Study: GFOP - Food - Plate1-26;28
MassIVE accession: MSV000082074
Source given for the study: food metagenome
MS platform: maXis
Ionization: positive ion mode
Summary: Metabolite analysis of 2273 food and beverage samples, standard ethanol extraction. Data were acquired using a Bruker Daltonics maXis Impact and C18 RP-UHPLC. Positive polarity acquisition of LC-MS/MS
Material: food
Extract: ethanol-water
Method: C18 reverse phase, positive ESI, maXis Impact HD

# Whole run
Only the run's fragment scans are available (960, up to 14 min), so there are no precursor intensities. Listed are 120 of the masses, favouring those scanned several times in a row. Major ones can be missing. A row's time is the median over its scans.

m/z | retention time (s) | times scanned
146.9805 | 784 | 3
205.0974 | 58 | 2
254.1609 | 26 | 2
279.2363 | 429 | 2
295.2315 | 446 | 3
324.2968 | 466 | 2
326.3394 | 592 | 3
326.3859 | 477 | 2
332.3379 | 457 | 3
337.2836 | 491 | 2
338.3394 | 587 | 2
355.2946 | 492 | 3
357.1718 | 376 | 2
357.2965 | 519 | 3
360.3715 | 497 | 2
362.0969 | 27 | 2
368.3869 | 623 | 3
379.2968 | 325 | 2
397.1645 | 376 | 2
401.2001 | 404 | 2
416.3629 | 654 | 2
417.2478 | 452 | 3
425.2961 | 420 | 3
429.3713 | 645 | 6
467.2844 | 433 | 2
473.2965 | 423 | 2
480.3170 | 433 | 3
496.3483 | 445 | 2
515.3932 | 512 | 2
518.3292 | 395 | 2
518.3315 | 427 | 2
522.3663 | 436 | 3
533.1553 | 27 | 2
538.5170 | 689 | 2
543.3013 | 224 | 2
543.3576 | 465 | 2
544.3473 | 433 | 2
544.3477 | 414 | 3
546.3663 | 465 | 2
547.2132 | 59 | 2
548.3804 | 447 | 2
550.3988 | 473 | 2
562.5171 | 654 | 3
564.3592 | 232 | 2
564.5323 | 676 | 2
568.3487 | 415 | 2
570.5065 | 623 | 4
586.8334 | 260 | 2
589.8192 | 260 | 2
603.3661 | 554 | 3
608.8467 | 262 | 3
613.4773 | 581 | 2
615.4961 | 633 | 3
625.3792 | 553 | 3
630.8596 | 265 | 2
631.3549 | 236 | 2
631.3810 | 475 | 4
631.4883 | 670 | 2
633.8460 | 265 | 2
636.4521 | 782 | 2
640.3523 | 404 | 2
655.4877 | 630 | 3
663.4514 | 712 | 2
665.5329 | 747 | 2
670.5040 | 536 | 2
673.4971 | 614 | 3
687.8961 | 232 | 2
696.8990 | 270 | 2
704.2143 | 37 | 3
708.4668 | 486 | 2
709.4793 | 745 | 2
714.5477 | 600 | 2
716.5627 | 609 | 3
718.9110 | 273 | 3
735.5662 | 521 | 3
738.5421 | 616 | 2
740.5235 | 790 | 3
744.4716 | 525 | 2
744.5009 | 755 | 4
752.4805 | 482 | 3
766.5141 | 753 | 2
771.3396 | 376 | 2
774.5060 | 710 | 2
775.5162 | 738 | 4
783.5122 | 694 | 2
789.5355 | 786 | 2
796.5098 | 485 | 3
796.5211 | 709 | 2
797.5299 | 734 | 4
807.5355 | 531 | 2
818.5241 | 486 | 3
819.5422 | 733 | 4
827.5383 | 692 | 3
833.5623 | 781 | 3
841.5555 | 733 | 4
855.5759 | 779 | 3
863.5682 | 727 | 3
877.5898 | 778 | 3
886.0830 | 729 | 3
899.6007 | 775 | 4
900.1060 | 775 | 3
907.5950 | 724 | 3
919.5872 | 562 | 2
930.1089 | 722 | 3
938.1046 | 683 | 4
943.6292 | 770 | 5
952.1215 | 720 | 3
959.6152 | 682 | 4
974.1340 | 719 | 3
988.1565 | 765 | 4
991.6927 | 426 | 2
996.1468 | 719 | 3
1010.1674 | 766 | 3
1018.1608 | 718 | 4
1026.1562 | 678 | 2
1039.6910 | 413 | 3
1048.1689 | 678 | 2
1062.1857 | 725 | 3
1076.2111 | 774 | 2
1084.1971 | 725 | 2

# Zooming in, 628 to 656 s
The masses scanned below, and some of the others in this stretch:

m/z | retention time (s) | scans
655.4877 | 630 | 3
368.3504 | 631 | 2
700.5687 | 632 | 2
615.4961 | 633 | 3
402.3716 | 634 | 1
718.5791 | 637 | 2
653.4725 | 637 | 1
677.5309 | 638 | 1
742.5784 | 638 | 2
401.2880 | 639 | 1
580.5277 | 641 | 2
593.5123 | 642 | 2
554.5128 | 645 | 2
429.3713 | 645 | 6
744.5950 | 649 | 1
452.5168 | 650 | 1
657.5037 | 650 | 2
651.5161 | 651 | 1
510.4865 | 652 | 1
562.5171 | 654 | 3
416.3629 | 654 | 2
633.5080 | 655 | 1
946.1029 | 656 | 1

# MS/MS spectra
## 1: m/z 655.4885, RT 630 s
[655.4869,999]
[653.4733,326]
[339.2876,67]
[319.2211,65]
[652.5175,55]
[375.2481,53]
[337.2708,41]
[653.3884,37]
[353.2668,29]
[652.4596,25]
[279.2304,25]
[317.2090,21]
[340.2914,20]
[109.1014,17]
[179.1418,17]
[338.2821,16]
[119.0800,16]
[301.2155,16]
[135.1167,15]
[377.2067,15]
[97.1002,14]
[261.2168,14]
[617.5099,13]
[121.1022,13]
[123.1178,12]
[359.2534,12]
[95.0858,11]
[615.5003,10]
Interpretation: Best ion formula, uncertain: C39H68NaO6+. A better scan would help confirm this.

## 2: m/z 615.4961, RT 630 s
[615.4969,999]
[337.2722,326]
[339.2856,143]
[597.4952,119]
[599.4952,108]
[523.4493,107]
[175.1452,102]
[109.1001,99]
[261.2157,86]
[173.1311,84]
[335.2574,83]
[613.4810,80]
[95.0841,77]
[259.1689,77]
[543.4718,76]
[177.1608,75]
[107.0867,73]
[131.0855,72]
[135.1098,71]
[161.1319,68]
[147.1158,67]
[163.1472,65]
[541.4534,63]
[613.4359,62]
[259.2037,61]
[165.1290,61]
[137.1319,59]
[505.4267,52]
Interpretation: Ion C39H67O5+, likely [M+H]+ of C39H66O5; structure open.

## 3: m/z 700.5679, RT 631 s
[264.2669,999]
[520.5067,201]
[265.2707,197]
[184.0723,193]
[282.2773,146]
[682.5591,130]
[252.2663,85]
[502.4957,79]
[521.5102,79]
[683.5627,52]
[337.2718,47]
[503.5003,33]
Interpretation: Tentative: HexCer 18:1;O2/16:0 (C40H77NO8, [M+H]+). Double-bond positions are not determined.
Assigned peaks:
m/z 682.5591 C40H76NO7+
m/z 520.5067 C34H66NO2+
m/z 502.4957 C34H64NO+
m/z 282.2773 C18H36NO+
m/z 264.2669 C18H34N+

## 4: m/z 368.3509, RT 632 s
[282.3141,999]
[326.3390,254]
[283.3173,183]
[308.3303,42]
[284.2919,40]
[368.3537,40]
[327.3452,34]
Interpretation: The ion is C23H46NO2+.
Assigned peaks:
m/z 368.3537 precursor
m/z 308.3303 C21H42N+
m/z 282.3141 C19H40N+

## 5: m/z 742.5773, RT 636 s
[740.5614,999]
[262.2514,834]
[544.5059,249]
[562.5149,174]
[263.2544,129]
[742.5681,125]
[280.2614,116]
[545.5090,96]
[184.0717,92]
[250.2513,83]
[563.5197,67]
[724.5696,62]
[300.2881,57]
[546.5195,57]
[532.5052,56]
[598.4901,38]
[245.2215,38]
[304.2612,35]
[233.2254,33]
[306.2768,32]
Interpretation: The ion is C42H80NO9+. Class: Sphingolipids.
Assigned peaks:
m/z 724.5696 C42H78NO8+
m/z 532.5052 C35H66NO2+
m/z 300.2881 C18H38NO2+
m/z 262.2514 C18H32N+
m/z 250.2513 C17H32N+

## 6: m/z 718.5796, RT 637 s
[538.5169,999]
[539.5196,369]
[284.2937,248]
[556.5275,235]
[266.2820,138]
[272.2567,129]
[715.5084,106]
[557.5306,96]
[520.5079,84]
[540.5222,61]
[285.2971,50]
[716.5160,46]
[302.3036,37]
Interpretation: Probably HexCer 34:0;O3, C40H79NO9, as [M+H]+.
Assigned peaks:
m/z 556.5275 C34H70NO4+
m/z 538.5169 C34H68NO3+
m/z 520.5079 C34H66NO2+
m/z 284.2937 C18H38NO+
m/z 272.2567 C16H34NO2+

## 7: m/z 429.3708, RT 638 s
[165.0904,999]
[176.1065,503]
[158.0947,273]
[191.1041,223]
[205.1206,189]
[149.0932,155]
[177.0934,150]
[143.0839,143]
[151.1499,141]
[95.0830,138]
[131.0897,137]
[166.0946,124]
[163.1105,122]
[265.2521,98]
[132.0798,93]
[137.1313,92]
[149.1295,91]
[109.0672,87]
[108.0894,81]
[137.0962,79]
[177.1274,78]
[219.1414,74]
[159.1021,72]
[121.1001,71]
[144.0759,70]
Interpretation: Best ion formula, uncertain: C29H49O2+.

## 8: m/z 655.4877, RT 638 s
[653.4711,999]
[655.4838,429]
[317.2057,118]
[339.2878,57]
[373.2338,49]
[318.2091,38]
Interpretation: Best ion formula, uncertain: C39H68NaO6+. A better scan would help confirm this.

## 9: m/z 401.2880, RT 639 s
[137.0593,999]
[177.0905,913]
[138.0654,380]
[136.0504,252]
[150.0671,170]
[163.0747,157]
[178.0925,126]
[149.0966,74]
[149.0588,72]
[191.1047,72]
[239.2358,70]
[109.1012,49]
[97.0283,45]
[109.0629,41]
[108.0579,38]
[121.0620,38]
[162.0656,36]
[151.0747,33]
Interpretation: Formula: undetermined. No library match.

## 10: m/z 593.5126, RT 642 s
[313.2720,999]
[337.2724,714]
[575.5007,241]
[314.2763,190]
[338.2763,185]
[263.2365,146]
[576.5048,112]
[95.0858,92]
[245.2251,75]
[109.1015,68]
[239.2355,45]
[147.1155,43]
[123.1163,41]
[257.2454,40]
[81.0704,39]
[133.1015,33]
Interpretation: Best ion formula, uncertain: C37H69O5+.
Assigned peaks:
m/z 575.5007 C37H67O4+
m/z 337.2724 C21H37O3+
m/z 313.2720 C19H37O3+
m/z 263.2365 C18H31O+
m/z 245.2251 C18H29+
m/z 239.2355 C16H31O+
m/z 123.1163 C9H15+
m/z 109.1015 C8H13+
m/z 95.0858 C7H11+

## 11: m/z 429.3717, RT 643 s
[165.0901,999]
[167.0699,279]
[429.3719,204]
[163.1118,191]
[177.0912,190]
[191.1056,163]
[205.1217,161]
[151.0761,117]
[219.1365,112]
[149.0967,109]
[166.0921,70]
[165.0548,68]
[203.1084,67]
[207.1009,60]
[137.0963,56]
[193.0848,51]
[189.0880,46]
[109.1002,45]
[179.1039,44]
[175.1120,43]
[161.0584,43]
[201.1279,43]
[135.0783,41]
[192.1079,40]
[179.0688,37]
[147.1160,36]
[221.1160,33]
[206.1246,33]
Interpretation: Best ion formula, uncertain: C29H49O2+.
Assigned peaks:
m/z 429.3719 precursor
m/z 219.1365 C14H19O2+
m/z 205.1217 C13H17O2+
m/z 203.1084 C13H15O2+
m/z 201.1279 C14H17O+
m/z 191.1056 C12H15O2+
m/z 177.0912 C11H13O2+
m/z 175.1120 C12H15O+
m/z 165.0901 C10H13O2+
m/z 163.1118 C11H15O+
m/z 151.0761 C9H11O2+
m/z 149.0967 C10H13O+
m/z 137.0963 C9H13O+
m/z 109.1002 C8H13+

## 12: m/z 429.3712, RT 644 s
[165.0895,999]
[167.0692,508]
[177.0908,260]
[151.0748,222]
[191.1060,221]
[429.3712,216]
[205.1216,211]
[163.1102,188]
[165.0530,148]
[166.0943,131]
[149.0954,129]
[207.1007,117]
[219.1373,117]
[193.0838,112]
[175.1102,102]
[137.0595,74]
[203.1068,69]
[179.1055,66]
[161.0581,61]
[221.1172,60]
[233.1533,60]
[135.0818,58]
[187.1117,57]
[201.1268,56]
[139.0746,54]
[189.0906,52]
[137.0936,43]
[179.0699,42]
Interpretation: The ion is C29H49O2+. A better scan would help confirm this.

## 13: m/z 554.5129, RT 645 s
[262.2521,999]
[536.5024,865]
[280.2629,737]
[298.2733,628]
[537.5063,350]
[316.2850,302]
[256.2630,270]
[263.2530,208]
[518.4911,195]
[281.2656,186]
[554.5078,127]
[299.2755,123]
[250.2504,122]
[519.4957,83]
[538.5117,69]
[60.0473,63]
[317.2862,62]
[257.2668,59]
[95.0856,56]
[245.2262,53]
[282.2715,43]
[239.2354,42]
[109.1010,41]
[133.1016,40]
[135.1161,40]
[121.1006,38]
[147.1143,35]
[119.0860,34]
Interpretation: A weak lead: Cer 34:1;O3, C34H67NO4, [M+H]+.
Assigned peaks:
m/z 536.5024 C34H66NO3+
m/z 518.4911 C34H64NO2+
m/z 316.2850 C18H38NO3+
m/z 298.2733 C18H36NO2+
m/z 280.2629 C18H34NO+
m/z 262.2521 C18H32N+
m/z 256.2630 C16H34NO+
m/z 245.2262 C18H29+
m/z 239.2354 C16H31O+
m/z 109.1010 C8H13+
m/z 95.0856 C7H11+

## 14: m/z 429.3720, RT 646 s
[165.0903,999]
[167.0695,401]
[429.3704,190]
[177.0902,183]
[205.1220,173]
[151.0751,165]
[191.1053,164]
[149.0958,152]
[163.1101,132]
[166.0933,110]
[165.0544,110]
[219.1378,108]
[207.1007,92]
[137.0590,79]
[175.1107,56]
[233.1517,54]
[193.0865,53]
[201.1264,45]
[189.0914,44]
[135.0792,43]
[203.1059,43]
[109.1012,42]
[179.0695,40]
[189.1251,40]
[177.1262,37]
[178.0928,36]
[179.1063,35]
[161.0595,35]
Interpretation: Best ion formula, uncertain: C29H49O2+.
Assigned peaks:
m/z 429.3704 precursor
m/z 219.1378 C14H19O2+
m/z 205.1220 C13H17O2+
m/z 203.1059 C13H15O2+
m/z 201.1264 C14H17O+
m/z 191.1053 C12H15O2+
m/z 189.0914 C12H13O2+
m/z 177.0902 C11H13O2+
m/z 175.1107 C12H15O+
m/z 165.0903 C10H13O2+
m/z 151.0751 C9H11O2+
m/z 149.0958 C10H13O+
m/z 137.0590 C8H9O2+
m/z 109.1012 C8H13+

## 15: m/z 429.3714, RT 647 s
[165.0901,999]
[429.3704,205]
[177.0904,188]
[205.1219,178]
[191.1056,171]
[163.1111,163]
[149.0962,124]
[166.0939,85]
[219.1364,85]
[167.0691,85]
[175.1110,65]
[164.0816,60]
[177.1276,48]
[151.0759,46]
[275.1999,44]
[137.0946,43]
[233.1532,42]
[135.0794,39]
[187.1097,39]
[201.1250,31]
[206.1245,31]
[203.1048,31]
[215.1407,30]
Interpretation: Best ion formula, uncertain: C29H49O2+.
Assigned peaks:
m/z 429.3704 precursor
m/z 275.1999 C18H27O2+
m/z 233.1532 C15H21O2+
m/z 219.1364 C14H19O2+
m/z 205.1219 C13H17O2+
m/z 191.1056 C12H15O2+
m/z 177.1276 C12H17O+
m/z 177.0904 C11H13O2+
m/z 175.1110 C12H15O+
m/z 165.0901 C10H13O2+
m/z 163.1111 C11H15O+
m/z 151.0759 C9H11O2+
m/z 149.0962 C10H13O+

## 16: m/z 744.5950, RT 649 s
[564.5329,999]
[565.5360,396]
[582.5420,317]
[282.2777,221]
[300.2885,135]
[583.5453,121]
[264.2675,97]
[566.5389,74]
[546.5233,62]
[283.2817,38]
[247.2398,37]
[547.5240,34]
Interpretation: Lipid HexCer 36:1;O3 (C42H81NO9, [M+H]+); chains and positions are not fixed.
Assigned peaks:
m/z 582.5420 C36H72NO4+
m/z 564.5329 C36H70NO3+
m/z 546.5233 C36H68NO2+
m/z 300.2885 C18H38NO2+
m/z 282.2777 C18H36NO+
m/z 264.2675 C18H34N+

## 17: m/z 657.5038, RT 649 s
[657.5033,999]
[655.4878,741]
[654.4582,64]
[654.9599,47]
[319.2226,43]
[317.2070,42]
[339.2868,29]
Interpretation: The ion is C39H70NaO6+.

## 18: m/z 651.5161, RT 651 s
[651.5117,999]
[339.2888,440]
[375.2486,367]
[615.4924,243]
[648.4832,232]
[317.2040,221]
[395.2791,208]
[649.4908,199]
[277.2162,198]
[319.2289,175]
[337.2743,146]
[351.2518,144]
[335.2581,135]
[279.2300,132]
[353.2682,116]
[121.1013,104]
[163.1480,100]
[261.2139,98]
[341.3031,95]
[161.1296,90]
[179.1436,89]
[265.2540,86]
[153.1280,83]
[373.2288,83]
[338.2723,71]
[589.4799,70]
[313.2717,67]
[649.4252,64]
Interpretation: Precursor loses 2 H2O to 615.4924. Fragments with one fitting formula: 163.1480 C12H19+, 121.1013 C9H13+. Formula: undetermined. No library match.

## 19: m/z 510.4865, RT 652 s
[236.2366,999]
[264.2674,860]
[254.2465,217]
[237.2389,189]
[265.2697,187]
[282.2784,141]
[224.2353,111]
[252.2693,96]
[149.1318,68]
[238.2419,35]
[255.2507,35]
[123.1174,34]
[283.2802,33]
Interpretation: [M+H]+ of Cer 32:1;O2, C32H63NO3 (rule-based lipid annotation).
Assigned peaks:
m/z 282.2784 C18H36NO+
m/z 264.2674 C18H34N+
m/z 254.2465 C16H32NO+
m/z 252.2693 C17H34N+
m/z 236.2366 C16H30N+
m/z 149.1318 C11H17+

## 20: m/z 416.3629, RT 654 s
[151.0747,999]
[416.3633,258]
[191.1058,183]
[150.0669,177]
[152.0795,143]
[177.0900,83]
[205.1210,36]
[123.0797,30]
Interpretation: Candidate ion formulas, none certain: C26H46N3O+, score 0.54. Top candidate: [M+H]+ of C26H45N3O. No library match.

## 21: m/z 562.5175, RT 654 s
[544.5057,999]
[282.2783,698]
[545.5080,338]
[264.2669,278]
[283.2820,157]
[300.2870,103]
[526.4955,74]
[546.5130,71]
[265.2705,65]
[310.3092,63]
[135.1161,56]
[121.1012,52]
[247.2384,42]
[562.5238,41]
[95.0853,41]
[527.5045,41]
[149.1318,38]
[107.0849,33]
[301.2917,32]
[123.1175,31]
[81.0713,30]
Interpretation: A weak lead: Cer 36:3;O2, C36H67NO3, [M+H]+.
Assigned peaks:
m/z 562.5238 precursor
m/z 544.5057 C36H66NO2+
m/z 526.4955 C36H64NO+
m/z 310.3092 C20H40NO+
m/z 282.2783 C18H36NO+
m/z 264.2669 C18H34N+
m/z 135.1161 C10H15+
m/z 121.1012 C9H13+
m/z 95.0853 C7H11+

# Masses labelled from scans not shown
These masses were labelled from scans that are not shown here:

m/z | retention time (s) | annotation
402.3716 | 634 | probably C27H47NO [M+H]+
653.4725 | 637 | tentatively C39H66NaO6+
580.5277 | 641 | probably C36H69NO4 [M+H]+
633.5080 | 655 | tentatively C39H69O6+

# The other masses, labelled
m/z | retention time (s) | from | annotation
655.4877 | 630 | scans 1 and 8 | tentatively C39H68NaO6+
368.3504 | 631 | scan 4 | C23H46NO2+
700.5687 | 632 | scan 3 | tentatively HexCer 18:1;O2/16:0 or an isomer, C40H77NO8 [M+H]+
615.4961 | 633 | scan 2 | probably C39H66O5 [M+H]+
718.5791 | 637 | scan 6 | likely HexCer 34:0;O3, C40H79NO9 [M+H]+
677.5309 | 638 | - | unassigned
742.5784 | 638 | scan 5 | C42H80NO9+
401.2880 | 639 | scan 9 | unassigned
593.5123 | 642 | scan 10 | tentatively C37H69O5+
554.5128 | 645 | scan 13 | tentatively Cer 34:1;O3, C34H67NO4 [M+H]+
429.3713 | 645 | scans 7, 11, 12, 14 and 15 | tentatively C29H49O2+
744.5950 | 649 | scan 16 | HexCer 36:1;O3, C42H81NO9 [M+H]+
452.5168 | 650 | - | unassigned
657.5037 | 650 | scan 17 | probably C39H70NaO6+
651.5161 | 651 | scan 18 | unassigned
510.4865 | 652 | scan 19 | Cer 32:1;O2, C32H63NO3 [M+H]+
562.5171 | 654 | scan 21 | tentatively Cer 36:3;O2, C36H67NO3 [M+H]+
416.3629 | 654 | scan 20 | unassigned
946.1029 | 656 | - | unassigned